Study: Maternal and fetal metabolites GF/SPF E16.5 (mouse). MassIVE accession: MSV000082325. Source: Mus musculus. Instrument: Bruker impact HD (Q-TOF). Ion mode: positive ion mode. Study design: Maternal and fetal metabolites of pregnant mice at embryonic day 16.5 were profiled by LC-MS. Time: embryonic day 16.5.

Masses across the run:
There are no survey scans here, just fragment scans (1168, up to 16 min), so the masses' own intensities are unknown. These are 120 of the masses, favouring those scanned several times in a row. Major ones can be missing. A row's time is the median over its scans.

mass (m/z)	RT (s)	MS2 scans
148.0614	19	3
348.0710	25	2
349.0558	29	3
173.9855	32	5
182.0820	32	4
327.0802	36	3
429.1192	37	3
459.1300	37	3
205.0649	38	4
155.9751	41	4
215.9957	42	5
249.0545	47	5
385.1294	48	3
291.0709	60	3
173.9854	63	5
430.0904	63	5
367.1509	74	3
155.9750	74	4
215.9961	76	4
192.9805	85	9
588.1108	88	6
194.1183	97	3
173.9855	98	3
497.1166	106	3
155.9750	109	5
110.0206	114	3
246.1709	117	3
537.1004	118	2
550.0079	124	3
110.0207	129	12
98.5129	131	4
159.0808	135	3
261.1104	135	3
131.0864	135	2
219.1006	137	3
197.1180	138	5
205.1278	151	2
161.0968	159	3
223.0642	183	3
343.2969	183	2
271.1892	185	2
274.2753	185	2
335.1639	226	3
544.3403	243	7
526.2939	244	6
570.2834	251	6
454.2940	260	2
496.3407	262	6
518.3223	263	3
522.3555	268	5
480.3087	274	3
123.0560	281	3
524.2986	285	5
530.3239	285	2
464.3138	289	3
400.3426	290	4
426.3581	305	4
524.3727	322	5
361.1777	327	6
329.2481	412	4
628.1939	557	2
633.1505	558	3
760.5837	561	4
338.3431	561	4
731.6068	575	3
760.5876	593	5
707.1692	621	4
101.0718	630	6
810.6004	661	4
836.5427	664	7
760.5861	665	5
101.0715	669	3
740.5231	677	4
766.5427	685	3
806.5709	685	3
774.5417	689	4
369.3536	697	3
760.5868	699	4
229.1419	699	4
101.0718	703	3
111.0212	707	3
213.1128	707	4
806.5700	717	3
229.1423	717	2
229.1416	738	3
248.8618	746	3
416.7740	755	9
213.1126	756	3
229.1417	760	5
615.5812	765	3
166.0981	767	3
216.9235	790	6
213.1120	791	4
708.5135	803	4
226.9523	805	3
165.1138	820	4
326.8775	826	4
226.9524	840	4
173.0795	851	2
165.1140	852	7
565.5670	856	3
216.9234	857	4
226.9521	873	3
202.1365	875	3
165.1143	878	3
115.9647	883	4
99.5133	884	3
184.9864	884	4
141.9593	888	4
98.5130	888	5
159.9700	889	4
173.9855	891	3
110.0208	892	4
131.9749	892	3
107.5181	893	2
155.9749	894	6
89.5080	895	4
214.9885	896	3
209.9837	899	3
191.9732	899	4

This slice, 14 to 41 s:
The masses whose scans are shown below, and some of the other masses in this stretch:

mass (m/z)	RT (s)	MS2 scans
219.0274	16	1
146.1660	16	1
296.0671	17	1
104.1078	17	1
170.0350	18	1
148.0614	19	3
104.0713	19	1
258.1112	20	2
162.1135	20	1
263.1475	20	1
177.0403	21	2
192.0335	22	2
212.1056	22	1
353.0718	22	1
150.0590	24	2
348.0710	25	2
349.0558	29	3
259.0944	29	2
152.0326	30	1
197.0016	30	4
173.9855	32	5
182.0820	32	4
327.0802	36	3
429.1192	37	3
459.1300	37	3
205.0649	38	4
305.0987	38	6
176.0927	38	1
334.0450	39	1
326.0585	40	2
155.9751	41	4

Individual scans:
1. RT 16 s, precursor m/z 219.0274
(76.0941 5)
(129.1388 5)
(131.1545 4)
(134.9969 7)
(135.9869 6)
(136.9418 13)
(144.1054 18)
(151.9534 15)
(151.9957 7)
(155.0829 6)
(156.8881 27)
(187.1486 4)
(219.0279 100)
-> No confident formula. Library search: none.

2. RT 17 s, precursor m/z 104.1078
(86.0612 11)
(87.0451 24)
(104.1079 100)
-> Tentative composition C5H14NO+. May be an in-source fragment.

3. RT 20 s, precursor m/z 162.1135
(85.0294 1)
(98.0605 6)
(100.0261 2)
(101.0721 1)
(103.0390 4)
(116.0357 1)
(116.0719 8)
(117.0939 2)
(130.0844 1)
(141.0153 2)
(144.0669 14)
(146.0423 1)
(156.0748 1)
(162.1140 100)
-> Mass differences fit C2H6O to 116.0719, C3H9N to 103.0390. No confident formula. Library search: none.

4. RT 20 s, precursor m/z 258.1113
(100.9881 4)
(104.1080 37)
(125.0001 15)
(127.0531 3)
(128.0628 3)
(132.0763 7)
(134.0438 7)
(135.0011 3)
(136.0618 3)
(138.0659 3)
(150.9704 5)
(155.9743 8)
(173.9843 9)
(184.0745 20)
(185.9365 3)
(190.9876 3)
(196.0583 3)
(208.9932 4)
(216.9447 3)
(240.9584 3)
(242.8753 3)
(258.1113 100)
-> Tentative composition C8H21NO6P+. This spectrum alone may not be enough to confirm it.

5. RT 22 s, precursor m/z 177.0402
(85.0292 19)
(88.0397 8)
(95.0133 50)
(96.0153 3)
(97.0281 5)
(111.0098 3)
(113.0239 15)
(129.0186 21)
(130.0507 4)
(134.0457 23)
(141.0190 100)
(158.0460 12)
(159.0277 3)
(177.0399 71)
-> Tentative composition C6H9O6+. This spectrum alone may not be enough to confirm it.
Peak assignments: m/z 177.0399 C6H9O6+ precursor | m/z 141.0190 C6H5O4+ (2 H2O lost) | m/z 129.0186 C5H5O4+ (CH4O2 lost) | m/z 113.0239 C5H5O3+ (CH2O2 + H2O lost) | m/z 97.0281 C5H5O2+ (CH4O4 lost) | m/z 95.0133 C5H3O2+ | m/z 85.0292 C4H5O2+ (C2H4O4 lost)

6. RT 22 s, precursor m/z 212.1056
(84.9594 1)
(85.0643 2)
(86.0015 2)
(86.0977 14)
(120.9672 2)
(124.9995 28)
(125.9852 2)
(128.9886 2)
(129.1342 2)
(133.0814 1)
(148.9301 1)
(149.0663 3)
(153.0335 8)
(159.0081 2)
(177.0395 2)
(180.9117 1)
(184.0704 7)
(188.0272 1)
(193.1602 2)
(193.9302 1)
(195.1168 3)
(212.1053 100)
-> Tentative composition C7H19NO4P+. This spectrum alone may not be enough to confirm it.

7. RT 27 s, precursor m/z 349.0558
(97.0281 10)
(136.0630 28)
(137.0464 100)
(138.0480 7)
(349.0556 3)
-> [M+H]+ of C10H13N4O8P; best candidate, uncertain: Inosine-5'-monophosphate, O=c1nc[nH]c2c1ncn2C1OC(COP(=O)(O)O)C(O)C1O. Class: Purine nucleotides.
Peak assignments: m/z 349.0556 C10H14N4O8P+ precursor | m/z 97.0281 C5H5O2+
Chance of each structure for C10H13N4O8P [M+H]+: 0.68 Inosine-5'-monophosphate, O=c1nc[nH]c2c1ncn2C1OC(COP(=O)(O)O)C(O)C1O | 0.32 not listed

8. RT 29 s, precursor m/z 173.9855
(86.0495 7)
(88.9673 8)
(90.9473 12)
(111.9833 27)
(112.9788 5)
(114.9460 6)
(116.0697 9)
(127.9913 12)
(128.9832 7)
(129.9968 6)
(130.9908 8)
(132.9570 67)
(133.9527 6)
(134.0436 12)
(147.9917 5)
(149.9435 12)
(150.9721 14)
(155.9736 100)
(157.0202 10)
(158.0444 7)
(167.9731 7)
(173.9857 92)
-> Reads as inorganic or metal-containing ion.

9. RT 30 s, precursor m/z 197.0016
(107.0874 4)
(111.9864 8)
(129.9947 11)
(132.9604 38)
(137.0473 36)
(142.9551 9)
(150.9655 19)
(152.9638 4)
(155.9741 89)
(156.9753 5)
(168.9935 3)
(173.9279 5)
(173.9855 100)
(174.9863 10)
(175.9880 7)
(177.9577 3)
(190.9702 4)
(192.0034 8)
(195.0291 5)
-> Reads as inorganic or metal-containing ion.

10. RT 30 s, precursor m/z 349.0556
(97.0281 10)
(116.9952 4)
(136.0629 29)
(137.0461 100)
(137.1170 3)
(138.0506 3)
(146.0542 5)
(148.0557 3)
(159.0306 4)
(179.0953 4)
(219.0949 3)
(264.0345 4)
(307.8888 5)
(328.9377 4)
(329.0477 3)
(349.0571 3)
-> [M+H]+ of C10H13N4O8P; best candidate, uncertain: Inosine-5'-monophosphate, O=c1nc[nH]c2c1ncn2C1OC(COP(=O)(O)O)C(O)C1O. Class: Purine nucleotides.
Peak assignments: m/z 349.0571 C10H14N4O8P+ precursor | m/z 97.0281 C5H5O2+
Chance of each structure for C10H13N4O8P [M+H]+: 0.65 Inosine-5'-monophosphate, O=c1nc[nH]c2c1ncn2C1OC(COP(=O)(O)O)C(O)C1O | 0.35 not listed

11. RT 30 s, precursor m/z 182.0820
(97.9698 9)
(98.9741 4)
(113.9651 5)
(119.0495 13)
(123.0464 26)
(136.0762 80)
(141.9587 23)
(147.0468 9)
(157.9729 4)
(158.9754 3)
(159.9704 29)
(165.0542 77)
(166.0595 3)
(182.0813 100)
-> [M+H]+ of C9H11NO3, probably Tyrosine, NC(Cc1ccc(O)cc1)C(=O)O. Class: Carboxylic acids and derivatives. A better scan would help confirm this.
Peak assignments: m/z 182.0813 C9H12NO3+ precursor | m/z 165.0542 C9H9O3+ (NH3 lost) | m/z 136.0762 C8H10NO+ tyrosine immonium | m/z 119.0495 C8H7O+ (CH5NO2 lost)
Chance of each structure for C9H11NO3 [M+H]+: 0.72 Tyrosine, NC(Cc1ccc(O)cc1)C(=O)O | 0.28 not listed

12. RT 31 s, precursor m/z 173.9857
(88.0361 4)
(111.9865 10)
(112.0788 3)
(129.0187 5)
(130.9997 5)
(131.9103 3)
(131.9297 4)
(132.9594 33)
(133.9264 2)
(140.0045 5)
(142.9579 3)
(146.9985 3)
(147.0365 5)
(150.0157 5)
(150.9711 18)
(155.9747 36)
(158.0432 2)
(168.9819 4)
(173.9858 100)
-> Reads as inorganic or metal-containing ion.

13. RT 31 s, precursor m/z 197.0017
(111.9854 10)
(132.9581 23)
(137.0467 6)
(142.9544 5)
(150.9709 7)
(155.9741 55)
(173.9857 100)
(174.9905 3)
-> Reads as inorganic or metal-containing ion.

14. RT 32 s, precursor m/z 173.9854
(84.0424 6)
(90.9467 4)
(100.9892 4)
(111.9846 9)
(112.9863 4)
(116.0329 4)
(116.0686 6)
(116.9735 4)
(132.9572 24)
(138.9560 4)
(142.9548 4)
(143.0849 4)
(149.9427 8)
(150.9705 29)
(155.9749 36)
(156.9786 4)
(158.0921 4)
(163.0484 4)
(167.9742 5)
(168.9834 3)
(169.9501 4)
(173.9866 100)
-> Reads as inorganic or metal-containing ion.

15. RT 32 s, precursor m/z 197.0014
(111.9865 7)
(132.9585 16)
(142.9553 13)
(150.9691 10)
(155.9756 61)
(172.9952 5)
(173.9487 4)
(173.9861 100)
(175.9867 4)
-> Reads as inorganic or metal-containing ion.

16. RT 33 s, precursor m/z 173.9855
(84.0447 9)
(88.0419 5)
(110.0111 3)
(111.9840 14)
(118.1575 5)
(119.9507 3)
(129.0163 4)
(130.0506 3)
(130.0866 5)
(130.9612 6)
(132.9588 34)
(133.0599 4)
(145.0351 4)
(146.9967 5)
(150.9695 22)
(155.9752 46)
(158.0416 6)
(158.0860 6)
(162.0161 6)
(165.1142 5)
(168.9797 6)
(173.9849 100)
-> Reads as inorganic or metal-containing ion.

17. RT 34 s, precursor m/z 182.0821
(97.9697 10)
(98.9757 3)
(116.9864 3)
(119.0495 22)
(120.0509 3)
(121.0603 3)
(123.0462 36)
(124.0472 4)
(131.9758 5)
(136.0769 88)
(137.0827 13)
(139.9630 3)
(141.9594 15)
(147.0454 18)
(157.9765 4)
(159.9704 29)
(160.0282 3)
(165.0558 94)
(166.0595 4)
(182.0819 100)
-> Tentative composition C9H12NO3+. A better scan would help confirm this.

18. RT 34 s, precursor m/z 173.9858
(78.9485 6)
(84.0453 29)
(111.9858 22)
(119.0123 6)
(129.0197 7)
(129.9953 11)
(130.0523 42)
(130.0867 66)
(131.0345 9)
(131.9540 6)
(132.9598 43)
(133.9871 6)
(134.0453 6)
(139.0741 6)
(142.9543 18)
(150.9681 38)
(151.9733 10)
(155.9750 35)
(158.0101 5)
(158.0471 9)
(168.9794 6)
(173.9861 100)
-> Tentative composition C5H4NO4S+.

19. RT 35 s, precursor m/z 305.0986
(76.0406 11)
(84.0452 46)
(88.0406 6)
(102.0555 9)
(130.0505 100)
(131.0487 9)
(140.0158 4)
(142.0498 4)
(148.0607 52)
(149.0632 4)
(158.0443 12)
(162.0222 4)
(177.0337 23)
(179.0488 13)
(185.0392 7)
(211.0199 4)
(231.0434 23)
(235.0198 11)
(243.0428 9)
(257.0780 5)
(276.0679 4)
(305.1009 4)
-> C11H17N2O8+; most likely C11H16N2O8 as [M+H]+. No structure assigned.
Peak assignments: m/z 235.0198 C6H7N2O8+ (C5H10 lost) | m/z 211.0199 C4H7N2O8+ (C7H10 lost) | m/z 185.0392 C3H9N2O7+ (C8H8O lost) | m/z 158.0443 C6H8NO4+ (C5H9NO4 lost) | m/z 148.0607 C5H10NO4+ (C6H7NO4 lost) | m/z 131.0487 C9H7O+ | m/z 130.0505 C5H8NO3+ (C6H9NO5 lost) | m/z 102.0555 C4H8NO2+ | m/z 84.0452 C4H6NO+
Chance of each structure for C11H16N2O8 [M+H]+: 0.13 spaglumic acid, CC(=O)NC(CC(=O)O)C(=O)NC(CCC(=O)O)C(=O)O | 0.08 CC(=O)NC(CC(=O)NC(CCC(=O)O)C(=O)O)C(=O)O | 0.79 not listed

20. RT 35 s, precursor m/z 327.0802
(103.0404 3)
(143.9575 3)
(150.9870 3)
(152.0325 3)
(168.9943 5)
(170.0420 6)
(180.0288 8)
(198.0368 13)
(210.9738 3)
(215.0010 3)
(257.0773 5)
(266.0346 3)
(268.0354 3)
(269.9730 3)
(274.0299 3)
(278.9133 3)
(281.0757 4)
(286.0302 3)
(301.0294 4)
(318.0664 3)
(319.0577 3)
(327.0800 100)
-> Comes out with scan 19, and the two masses fit one molecule, C11H16N2O8, as [M+H]+ there and [M+Na]+ here. The ion is then C11H16N2NaO8+.

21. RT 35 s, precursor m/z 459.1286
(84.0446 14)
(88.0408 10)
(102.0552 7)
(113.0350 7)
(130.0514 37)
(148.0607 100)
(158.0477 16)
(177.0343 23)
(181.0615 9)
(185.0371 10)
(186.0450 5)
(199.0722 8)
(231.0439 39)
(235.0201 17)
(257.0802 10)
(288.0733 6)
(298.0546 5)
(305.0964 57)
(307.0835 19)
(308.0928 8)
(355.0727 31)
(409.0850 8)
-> Reads as metal adduct ion.

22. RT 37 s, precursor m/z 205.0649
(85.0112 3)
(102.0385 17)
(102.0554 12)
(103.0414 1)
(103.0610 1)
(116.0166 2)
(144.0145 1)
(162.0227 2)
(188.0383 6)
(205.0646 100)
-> C7H13N2O3S+; most likely C7H12N2O3S as [M+H]+. No structure assigned. Class: Carboxylic acids and derivatives.
Peak assignments: m/z 205.0646 C7H13N2O3S+ precursor | m/z 188.0383 C7H10NO3S+ (NH3 lost) | m/z 116.0166 C4H6NOS+ (C3H7NO2 lost) | m/z 102.0554 C4H8NO2+ (C3H5NOS lost) | m/z 85.0112 C4H5S+ (C3H8N2O3 lost)
Chance of each structure for C7H12N2O3S [M+H]+: 0.24 2-[(2-methyl-1,3-thiazolidine-4-carbonyl)amino]acetic acid, CC1NC(C(=O)NCC(=O)O)CS1 | 0.04 C=CSCC(N)C(=O)NCC(=O)O (in silico) | 0.72 not listed

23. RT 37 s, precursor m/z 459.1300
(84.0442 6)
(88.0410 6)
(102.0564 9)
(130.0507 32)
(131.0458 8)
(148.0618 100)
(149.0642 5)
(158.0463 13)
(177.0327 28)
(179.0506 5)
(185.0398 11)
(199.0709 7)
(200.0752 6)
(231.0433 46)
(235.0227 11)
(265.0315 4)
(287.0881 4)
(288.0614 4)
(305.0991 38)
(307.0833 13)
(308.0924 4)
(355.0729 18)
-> Reads as metal adduct ion.

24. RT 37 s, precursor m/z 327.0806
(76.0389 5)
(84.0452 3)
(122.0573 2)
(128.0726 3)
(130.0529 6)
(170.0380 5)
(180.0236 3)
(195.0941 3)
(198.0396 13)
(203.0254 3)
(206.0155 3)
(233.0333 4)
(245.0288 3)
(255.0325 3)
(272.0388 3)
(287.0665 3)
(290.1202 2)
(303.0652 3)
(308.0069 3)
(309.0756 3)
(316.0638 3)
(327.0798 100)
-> Elutes with scan 19, and together they fit one molecule, C11H16N2O8, as [M+H]+ there and [M+Na]+ here. So this ion is probably C11H16N2NaO8+.
Peak assignments: m/z 327.0798 C11H16N2NaO8+ precursor | m/z 255.0325 C8H10NNaO7+• | m/z 245.0288 C9H9O8+ (C2H7N2Na lost) | m/z 206.0155 C5H6N2O7+• | m/z 203.0254 C4H8N2NaO6+ (C7H8O2 lost) | m/z 198.0396 C8H8NO5+ (C3H8NNaO3 lost) | m/z 130.0529 C8H6N2+• | m/z 122.0573 C5H9NNaO+ | m/z 84.0452 C4H6NO+ | m/z 76.0389 C2H6NO2+

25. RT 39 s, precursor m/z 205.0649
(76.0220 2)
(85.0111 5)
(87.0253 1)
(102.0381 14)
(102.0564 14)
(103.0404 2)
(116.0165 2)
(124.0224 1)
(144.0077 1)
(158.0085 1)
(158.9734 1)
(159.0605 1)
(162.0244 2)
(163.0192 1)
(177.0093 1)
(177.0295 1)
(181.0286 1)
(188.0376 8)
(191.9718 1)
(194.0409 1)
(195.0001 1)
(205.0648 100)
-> Ion formula C7H13N2O3S+; adduct and structure open. A better scan would help confirm this.

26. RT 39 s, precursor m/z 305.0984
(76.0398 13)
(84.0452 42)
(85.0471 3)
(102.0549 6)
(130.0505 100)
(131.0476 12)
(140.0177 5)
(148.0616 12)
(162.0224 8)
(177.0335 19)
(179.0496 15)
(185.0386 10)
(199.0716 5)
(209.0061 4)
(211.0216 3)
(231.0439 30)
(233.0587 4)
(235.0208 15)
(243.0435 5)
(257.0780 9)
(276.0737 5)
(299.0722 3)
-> C11H17N2O8+; most likely C11H16N2O8 as [M+H]+. No structure assigned.
Peak assignments: m/z 199.0716 C8H11N2O4+ (C3H6O4 lost) | m/z 185.0386 C3H9N2O7+ (C8H8O lost) | m/z 148.0616 C8H8N2O+• | m/z 140.0177 C2H6NO6+ (C9H11NO2 lost) | m/z 131.0476 C9H7O+ | m/z 130.0505 C5H8NO3+ (C6H9NO5 lost) | m/z 102.0549 C4H8NO2+ | m/z 84.0452 C4H6NO+ | m/z 76.0398 C2H6NO2+
Chance of each structure for C11H16N2O8 [M+H]+: 0.13 spaglumic acid, CC(=O)NC(CC(=O)O)C(=O)NC(CCC(=O)O)C(=O)O | 0.08 CC(=O)NC(CC(=O)NC(CCC(=O)O)C(=O)O)C(=O)O | 0.79 not listed

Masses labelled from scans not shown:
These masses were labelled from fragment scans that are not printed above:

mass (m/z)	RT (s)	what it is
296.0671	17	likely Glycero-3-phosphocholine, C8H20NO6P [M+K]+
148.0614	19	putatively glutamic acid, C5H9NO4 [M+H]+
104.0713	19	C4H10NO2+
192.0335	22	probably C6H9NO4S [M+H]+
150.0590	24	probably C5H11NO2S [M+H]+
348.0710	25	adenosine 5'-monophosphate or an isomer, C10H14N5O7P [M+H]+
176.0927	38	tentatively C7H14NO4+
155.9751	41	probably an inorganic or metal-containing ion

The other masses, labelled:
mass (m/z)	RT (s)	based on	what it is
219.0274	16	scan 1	not assigned
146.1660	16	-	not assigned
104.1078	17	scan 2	tentatively C5H14NO+
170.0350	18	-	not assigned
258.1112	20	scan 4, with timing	probably [M+H]+ of the molecule that gives 296.0671 (likely Glycero-3-phosphocholine)
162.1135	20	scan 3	not assigned
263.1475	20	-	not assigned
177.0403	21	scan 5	tentatively C6H9O6+
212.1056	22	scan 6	tentatively C7H19NO4P+
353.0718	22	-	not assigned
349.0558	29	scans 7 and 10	tentatively Inosine-5'-monophosphate, C10H13N4O8P [M+H]+
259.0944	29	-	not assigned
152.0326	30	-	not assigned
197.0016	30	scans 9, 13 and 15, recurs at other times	probably an inorganic or metal-containing ion (perhaps background, or a peak's tail)
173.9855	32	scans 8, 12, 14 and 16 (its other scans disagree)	probably an inorganic or metal-containing ion
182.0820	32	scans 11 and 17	likely Tyrosine, C9H11NO3 [M+H]+
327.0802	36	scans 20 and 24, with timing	probably [M+Na]+ of the molecule that gives 305.0987 (C11H16N2O8)
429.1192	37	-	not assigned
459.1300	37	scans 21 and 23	probably a metal adduct ion
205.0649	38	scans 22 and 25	probably C7H12N2O3S [M+H]+
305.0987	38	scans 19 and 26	probably C11H16N2O8 [M+H]+
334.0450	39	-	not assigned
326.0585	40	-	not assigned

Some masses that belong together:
- At 17 s, 2 masses probably come from one molecule, likely Glycero-3-phosphocholine (C8H20NO6P): 296.0671 [M+K]+ and 258.1112 [M+H]+.
- At 38 s, 2 masses probably come from one molecule, C11H16N2O8: 305.0987 [M+H]+ and 327.0802 [M+Na]+.